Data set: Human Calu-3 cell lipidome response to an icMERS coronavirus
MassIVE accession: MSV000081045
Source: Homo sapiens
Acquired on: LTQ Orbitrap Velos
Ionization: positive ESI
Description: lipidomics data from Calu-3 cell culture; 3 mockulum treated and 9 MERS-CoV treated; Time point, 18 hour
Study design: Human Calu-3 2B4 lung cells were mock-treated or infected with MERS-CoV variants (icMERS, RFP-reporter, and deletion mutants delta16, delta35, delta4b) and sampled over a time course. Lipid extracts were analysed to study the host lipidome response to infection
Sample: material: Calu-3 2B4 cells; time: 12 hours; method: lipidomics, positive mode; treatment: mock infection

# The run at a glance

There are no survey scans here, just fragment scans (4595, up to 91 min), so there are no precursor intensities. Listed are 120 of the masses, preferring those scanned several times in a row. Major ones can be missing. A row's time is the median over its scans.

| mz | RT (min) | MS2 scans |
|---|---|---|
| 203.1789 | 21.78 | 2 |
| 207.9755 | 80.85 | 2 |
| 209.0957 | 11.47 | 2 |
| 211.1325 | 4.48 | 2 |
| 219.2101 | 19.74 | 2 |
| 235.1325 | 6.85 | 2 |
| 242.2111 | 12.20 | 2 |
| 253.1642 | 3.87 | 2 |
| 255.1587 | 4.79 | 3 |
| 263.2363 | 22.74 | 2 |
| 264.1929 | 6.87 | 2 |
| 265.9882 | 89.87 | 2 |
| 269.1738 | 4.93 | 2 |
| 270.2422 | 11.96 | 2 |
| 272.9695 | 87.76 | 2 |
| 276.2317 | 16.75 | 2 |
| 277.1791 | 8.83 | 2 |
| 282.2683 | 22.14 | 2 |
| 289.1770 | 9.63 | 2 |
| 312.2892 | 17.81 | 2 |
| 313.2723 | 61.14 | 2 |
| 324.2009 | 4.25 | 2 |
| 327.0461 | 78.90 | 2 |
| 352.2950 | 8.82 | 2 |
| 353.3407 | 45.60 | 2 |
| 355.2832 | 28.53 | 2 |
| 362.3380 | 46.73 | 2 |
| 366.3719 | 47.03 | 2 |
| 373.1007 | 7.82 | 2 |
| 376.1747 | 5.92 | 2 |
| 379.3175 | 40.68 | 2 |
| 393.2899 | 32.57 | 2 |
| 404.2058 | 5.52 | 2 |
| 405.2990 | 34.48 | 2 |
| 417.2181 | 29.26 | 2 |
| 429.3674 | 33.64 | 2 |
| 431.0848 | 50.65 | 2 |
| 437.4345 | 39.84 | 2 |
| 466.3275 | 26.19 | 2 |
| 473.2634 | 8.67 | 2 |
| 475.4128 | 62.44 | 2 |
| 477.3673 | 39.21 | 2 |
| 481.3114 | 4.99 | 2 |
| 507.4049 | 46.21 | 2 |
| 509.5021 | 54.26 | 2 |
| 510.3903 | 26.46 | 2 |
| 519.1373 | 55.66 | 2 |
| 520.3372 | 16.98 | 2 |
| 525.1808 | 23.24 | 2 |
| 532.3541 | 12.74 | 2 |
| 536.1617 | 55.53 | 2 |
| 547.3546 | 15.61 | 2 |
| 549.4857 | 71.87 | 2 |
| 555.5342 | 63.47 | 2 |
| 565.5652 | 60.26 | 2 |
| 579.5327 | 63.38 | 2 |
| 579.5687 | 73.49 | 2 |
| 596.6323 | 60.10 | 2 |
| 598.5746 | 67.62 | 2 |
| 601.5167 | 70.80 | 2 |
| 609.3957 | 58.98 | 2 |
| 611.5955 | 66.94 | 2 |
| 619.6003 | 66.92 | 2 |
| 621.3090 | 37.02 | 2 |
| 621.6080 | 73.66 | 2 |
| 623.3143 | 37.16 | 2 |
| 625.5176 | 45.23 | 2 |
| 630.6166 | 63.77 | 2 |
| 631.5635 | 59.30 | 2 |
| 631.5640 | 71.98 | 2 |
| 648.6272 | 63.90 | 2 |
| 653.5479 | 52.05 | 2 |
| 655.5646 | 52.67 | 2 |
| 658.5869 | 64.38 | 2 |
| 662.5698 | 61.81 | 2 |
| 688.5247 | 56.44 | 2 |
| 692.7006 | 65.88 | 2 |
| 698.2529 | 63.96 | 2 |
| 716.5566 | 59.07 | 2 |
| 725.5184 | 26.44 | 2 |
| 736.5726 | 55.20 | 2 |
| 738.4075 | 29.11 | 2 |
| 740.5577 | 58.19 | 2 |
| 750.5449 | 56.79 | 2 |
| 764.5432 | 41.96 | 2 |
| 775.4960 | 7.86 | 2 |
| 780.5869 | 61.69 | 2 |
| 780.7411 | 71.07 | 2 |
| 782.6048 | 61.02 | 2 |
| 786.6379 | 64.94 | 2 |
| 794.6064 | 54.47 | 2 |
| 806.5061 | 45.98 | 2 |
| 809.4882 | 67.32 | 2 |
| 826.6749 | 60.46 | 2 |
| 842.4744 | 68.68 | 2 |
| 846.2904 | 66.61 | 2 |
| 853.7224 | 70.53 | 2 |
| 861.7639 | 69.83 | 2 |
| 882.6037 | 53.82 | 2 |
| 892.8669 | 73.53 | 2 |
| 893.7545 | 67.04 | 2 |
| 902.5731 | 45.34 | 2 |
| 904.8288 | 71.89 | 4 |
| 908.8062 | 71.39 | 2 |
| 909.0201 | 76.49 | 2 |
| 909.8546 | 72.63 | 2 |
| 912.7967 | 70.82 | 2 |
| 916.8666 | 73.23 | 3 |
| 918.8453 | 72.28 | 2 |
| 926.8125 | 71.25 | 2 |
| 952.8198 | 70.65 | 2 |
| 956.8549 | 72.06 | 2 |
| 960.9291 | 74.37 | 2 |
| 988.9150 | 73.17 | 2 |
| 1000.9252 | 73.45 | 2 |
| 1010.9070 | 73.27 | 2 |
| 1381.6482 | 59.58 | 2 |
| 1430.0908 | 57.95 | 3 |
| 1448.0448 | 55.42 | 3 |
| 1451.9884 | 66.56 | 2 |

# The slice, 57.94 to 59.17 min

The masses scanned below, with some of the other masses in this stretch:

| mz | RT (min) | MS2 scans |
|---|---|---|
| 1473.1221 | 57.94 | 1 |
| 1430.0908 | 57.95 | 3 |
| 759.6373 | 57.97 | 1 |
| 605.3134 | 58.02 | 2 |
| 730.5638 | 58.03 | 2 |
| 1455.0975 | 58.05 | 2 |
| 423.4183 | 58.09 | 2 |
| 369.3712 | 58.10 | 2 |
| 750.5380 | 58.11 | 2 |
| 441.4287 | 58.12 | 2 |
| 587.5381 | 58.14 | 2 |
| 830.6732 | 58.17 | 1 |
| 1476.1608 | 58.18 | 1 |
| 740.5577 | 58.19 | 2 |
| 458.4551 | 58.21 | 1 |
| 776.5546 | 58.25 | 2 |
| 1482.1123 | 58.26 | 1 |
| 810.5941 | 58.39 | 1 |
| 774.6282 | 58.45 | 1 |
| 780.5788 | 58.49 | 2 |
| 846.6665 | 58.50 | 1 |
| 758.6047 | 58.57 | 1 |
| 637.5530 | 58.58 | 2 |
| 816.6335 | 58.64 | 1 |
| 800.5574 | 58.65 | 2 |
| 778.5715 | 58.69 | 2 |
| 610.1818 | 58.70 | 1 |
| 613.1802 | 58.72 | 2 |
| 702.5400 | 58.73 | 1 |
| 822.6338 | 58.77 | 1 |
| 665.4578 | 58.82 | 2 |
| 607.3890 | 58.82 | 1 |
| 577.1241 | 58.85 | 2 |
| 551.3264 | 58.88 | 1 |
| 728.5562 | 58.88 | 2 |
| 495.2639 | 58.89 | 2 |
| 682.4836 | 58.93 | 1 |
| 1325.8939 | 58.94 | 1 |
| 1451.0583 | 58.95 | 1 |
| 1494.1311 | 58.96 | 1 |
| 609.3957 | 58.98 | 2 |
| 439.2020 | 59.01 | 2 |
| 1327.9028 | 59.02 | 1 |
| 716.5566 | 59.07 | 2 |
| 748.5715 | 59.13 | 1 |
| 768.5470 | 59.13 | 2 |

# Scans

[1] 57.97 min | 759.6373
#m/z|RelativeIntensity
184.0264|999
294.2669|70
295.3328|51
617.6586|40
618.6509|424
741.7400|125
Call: Tentative composition C43H88N2O6P+. This scan alone may not settle the call.

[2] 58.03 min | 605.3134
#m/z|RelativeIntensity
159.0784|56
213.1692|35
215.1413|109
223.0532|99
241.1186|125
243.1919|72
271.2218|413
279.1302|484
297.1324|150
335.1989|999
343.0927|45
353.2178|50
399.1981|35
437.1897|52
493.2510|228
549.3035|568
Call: The ion is C33H51O6P2+. This scan alone may not settle the call.

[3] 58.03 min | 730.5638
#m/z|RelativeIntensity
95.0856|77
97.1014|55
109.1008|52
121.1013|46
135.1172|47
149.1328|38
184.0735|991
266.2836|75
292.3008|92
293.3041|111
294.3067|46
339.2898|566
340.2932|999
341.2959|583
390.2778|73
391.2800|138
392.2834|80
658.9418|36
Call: Fragments with one fitting formula: 109.1008 C8H13+, 97.1014 C7H13+, 95.0856 C7H11+.

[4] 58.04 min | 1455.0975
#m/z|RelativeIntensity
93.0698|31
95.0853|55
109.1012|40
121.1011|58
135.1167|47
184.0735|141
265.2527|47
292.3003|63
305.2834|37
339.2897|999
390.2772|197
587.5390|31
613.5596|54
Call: Fragments with one fitting formula: 121.1011 C9H13+, 95.0853 C7H11+.

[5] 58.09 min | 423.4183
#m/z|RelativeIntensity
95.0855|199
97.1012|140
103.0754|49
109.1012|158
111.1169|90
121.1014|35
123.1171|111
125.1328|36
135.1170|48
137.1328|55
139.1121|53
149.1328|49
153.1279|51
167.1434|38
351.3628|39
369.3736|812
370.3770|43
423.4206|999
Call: Formula candidates: C28H55O2+, score 0.89. The first would be C28H54O2 as [M+H]+. If C28H55O2+: assigned ions: 369.3736 C24H49O2+, 351.3628 C24H47O+, 167.1434 C11H19O+, 153.1279 C10H17O+, 149.1328 C11H17+, 139.1121 C9H15O+, 137.1328 C10H17+, 135.1170 C10H15+, 125.1328 C9H17+, 123.1171 C9H15+, 121.1014 C9H13+, 111.1169 C8H15+, 109.1012 C8H13+, 103.0754 C5H11O2+, 97.1012 C7H13+, 95.0855 C7H11+.

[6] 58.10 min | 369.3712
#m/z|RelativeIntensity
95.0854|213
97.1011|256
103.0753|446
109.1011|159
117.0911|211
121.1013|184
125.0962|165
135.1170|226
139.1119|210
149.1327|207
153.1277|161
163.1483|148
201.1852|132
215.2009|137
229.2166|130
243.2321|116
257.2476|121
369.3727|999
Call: Tentative composition C24H49O2+. (p = 0.89). Class: Fatty Acyls.
Assigned peaks:
  95.0854 = C7H11+
  97.1011 = C7H13+
  103.0753 = C5H11O2+
  109.1011 = C8H13+
  117.0911 = C6H13O2+
  121.1013 = C9H13+
  125.0962 = C8H13O+
  135.1170 = C10H15+
  139.1119 = C9H15O+
  149.1327 = C11H17+
  153.1277 = C10H17O+
  163.1483 = C12H19+
  201.1852 = C12H25O2+
  215.2009 = C13H27O2+
  229.2166 = C14H29O2+
  243.2321 = C15H31O2+
  257.2476 = C16H33O2+
  369.3727 = C24H49O2+ precursor

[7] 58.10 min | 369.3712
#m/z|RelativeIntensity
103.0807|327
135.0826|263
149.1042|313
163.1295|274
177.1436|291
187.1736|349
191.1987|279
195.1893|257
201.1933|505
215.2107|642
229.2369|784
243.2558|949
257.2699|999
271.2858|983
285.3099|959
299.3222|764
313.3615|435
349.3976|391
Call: Tentative composition C24H49O2+. This scan alone may not settle the call. Much of the strong signal is not assigned to this ion.

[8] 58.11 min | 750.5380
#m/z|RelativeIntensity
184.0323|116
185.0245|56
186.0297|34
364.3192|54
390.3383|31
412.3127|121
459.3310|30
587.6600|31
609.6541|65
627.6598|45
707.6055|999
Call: The ion is C41H78NNaO7P+. This scan alone may not settle the call. Much of the strong signal is not assigned to this ion.

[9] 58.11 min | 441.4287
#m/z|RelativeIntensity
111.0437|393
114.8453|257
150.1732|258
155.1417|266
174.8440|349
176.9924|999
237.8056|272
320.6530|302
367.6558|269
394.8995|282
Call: Tentative composition C28H57O3+. Another ion of the same compound would help confirm this.

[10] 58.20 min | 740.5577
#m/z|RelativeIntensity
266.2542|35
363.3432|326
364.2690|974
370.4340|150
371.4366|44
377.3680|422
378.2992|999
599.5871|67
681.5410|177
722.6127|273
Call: The ion is C42H79NO7P+. This scan alone may not settle the call.

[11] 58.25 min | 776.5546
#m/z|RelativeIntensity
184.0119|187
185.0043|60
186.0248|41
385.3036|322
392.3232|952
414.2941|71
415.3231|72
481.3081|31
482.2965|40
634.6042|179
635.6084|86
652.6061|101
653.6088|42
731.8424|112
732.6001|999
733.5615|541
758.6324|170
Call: The ion is C45H79NO7P+. This scan alone may not settle the call. Much of the strong signal is not assigned to this ion.

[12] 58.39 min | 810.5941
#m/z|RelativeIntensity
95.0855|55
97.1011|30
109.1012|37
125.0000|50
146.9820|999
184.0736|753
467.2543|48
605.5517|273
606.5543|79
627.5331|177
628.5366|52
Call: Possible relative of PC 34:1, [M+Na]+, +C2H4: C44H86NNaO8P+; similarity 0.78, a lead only. Fragments with one fitting formula: 95.0855 C7H11+.

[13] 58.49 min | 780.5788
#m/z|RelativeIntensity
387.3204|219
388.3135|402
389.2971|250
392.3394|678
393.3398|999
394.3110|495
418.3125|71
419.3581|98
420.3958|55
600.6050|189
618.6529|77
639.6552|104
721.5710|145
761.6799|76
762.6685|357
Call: The ion is C45H81NO7P+. What was isolated is the M+2 isotope of that ion. (p = 0.94)

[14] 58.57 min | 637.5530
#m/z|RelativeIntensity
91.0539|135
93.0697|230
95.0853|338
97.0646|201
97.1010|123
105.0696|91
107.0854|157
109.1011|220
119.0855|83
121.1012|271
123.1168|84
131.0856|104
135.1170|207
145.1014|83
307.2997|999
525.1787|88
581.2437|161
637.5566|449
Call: Tentative composition C43H73O3+.
Assigned peaks:
  91.0539 = C7H7+
  93.0697 = C7H9+
  95.0853 = C7H11+
  97.0646 = C6H9O+
  97.1010 = C7H13+
  105.0696 = C8H9+
  107.0854 = C8H11+
  109.1011 = C8H13+
  119.0855 = C9H11+
  121.1012 = C9H13+
  123.1168 = C9H15+
  131.0856 = C10H11+
  135.1170 = C10H15+
  145.1014 = C11H13+
  307.2997 = C21H39O+
  637.5566 = C43H73O3+ precursor

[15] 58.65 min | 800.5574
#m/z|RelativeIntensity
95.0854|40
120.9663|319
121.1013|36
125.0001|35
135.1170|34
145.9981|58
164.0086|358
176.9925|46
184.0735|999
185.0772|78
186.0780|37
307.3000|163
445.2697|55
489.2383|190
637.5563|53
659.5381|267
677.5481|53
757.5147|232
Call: Tentative composition C45H80NNaO7P+. (p = 0.74). Class: Glycerophospholipids.
Assigned peaks:
  95.0854 = C7H11+
  145.9981 = C2H6NNaO3P+
  164.0086 = C2H8NNaO4P+
  176.9925 = C3H7NaO5P+
  307.3000 = C21H39O+
  445.2697 = C21H43NaO6P+
  489.2383 = C25H39NaO6P+
  757.5147 = C43H75NaO7P+ (C2H5N lost)

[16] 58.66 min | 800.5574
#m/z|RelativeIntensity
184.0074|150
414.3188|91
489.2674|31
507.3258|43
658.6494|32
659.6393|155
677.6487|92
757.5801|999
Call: Tentative composition C45H80NNaO7P+. This scan alone may not settle the call.

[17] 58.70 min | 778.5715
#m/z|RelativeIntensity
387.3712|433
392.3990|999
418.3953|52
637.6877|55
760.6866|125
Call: Tentative composition C45H81NO7P+.

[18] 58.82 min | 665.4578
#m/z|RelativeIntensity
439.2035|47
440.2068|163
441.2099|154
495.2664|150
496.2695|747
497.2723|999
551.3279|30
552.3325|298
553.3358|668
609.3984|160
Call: Tentative composition C42H64O4P+. What was isolated is the M+2 isotope of that ion.

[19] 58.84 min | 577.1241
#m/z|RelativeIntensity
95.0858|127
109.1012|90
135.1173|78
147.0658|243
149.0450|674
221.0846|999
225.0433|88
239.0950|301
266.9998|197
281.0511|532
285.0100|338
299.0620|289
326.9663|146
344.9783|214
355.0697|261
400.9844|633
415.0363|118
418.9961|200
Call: Fragments with one fitting formula: 135.1173 C10H15+, 109.1012 C8H13+, 95.0858 C7H11+.

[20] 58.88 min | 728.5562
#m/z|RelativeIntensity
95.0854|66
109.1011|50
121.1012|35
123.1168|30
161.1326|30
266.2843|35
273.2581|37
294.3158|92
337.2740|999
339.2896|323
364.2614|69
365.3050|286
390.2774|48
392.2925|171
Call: Ion C41H79NO7P+, likely [M+H]+ of C41H78NO7P; structure open. (p = 0.99). Class: Glycerophospholipids.
Assigned peaks:
  95.0854 = C7H11+
  109.1011 = C8H13+
  294.3158 = C20H40N+
  337.2740 = C21H37O3+
  339.2896 = C21H39O3+
  364.2614 = C18H39NO4P+
  365.3050 = C23H41O3+
  390.2774 = C20H41NO4P+
  392.2925 = C20H43NO4P+

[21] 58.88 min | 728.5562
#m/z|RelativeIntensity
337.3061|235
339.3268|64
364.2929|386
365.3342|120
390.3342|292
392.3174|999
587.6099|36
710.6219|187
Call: Tentative composition C41H79NO7P+. (p = 0.84). Class: Glycerophospholipids. This scan alone may not settle the call.
Assigned peaks:
  339.3268 = C22H43O2+
  392.3174 = C24H42NO3+

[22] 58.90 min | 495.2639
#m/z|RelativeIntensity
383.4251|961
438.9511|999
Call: The ion is C30H40O4P+. This scan alone may not settle the call. Much of the strong signal is not assigned to this ion.

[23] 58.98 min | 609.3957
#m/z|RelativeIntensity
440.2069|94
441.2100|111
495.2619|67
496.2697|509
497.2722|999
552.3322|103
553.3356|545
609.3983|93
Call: Tentative composition C38H56O4P+. What was isolated is the M+2 isotope of that ion.

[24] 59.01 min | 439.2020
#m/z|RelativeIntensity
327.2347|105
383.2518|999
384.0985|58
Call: Tentative composition C26H32O4P+. This scan alone may not settle the call. Much of the strong signal is not assigned to this ion.

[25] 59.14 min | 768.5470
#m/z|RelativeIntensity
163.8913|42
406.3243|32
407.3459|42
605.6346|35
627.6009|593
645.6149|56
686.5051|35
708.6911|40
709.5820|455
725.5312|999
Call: The ion is C41H80NNaO8P+. This scan alone may not settle the call.

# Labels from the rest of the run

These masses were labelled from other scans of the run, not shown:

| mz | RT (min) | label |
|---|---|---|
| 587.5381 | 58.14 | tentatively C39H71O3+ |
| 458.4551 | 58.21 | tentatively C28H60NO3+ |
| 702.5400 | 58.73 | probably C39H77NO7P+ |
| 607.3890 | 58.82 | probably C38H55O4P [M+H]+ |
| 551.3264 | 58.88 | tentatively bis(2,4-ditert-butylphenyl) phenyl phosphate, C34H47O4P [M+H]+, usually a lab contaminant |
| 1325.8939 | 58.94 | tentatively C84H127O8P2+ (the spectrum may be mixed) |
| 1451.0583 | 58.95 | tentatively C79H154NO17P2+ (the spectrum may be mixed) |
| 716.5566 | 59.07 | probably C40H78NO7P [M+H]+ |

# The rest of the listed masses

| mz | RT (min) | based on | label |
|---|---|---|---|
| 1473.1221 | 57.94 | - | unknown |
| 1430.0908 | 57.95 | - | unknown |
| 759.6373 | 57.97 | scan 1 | tentatively C43H88N2O6P+ |
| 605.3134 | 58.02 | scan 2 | probably C33H51O6P2+ |
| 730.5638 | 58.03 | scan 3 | unknown |
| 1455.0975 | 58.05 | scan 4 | unknown |
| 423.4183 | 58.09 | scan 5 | unknown |
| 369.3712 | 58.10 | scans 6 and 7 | tentatively C24H49O2+ |
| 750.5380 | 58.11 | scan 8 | probably C41H78NNaO7P+ (the spectrum may be mixed) |
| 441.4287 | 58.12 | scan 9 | tentatively C28H57O3+ |
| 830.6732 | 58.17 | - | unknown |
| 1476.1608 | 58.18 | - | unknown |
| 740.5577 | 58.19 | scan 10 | probably C42H79NO7P+ |
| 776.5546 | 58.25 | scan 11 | probably C45H79NO7P+ (the spectrum may be mixed) |
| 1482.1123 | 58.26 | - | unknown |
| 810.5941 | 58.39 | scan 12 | unknown |
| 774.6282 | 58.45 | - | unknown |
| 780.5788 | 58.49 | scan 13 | perhaps an isotope peak of C45H81NO7P+ |
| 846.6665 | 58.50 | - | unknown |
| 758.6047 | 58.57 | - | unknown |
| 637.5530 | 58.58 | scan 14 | tentatively C43H73O3+ |
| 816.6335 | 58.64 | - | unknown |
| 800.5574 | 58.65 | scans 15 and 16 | tentatively C45H80NNaO7P+ |
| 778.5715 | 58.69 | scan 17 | tentatively C45H81NO7P+ |
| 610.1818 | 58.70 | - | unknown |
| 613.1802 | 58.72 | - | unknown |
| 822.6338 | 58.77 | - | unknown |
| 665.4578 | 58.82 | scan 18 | perhaps an isotope peak of C42H64O4P+ |
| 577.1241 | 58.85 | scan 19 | unknown |
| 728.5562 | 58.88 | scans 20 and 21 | probably C41H78NO7P [M+H]+ |
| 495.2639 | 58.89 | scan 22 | probably C30H40O4P+ (the spectrum may be mixed) |
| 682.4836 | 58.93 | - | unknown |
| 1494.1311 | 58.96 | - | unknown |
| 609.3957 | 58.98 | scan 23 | perhaps an isotope peak of C38H56O4P+ |
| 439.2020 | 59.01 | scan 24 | tentatively C26H32O4P+ (the spectrum may be mixed) |
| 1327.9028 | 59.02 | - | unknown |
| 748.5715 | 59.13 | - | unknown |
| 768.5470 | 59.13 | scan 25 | probably C41H80NNaO8P+ |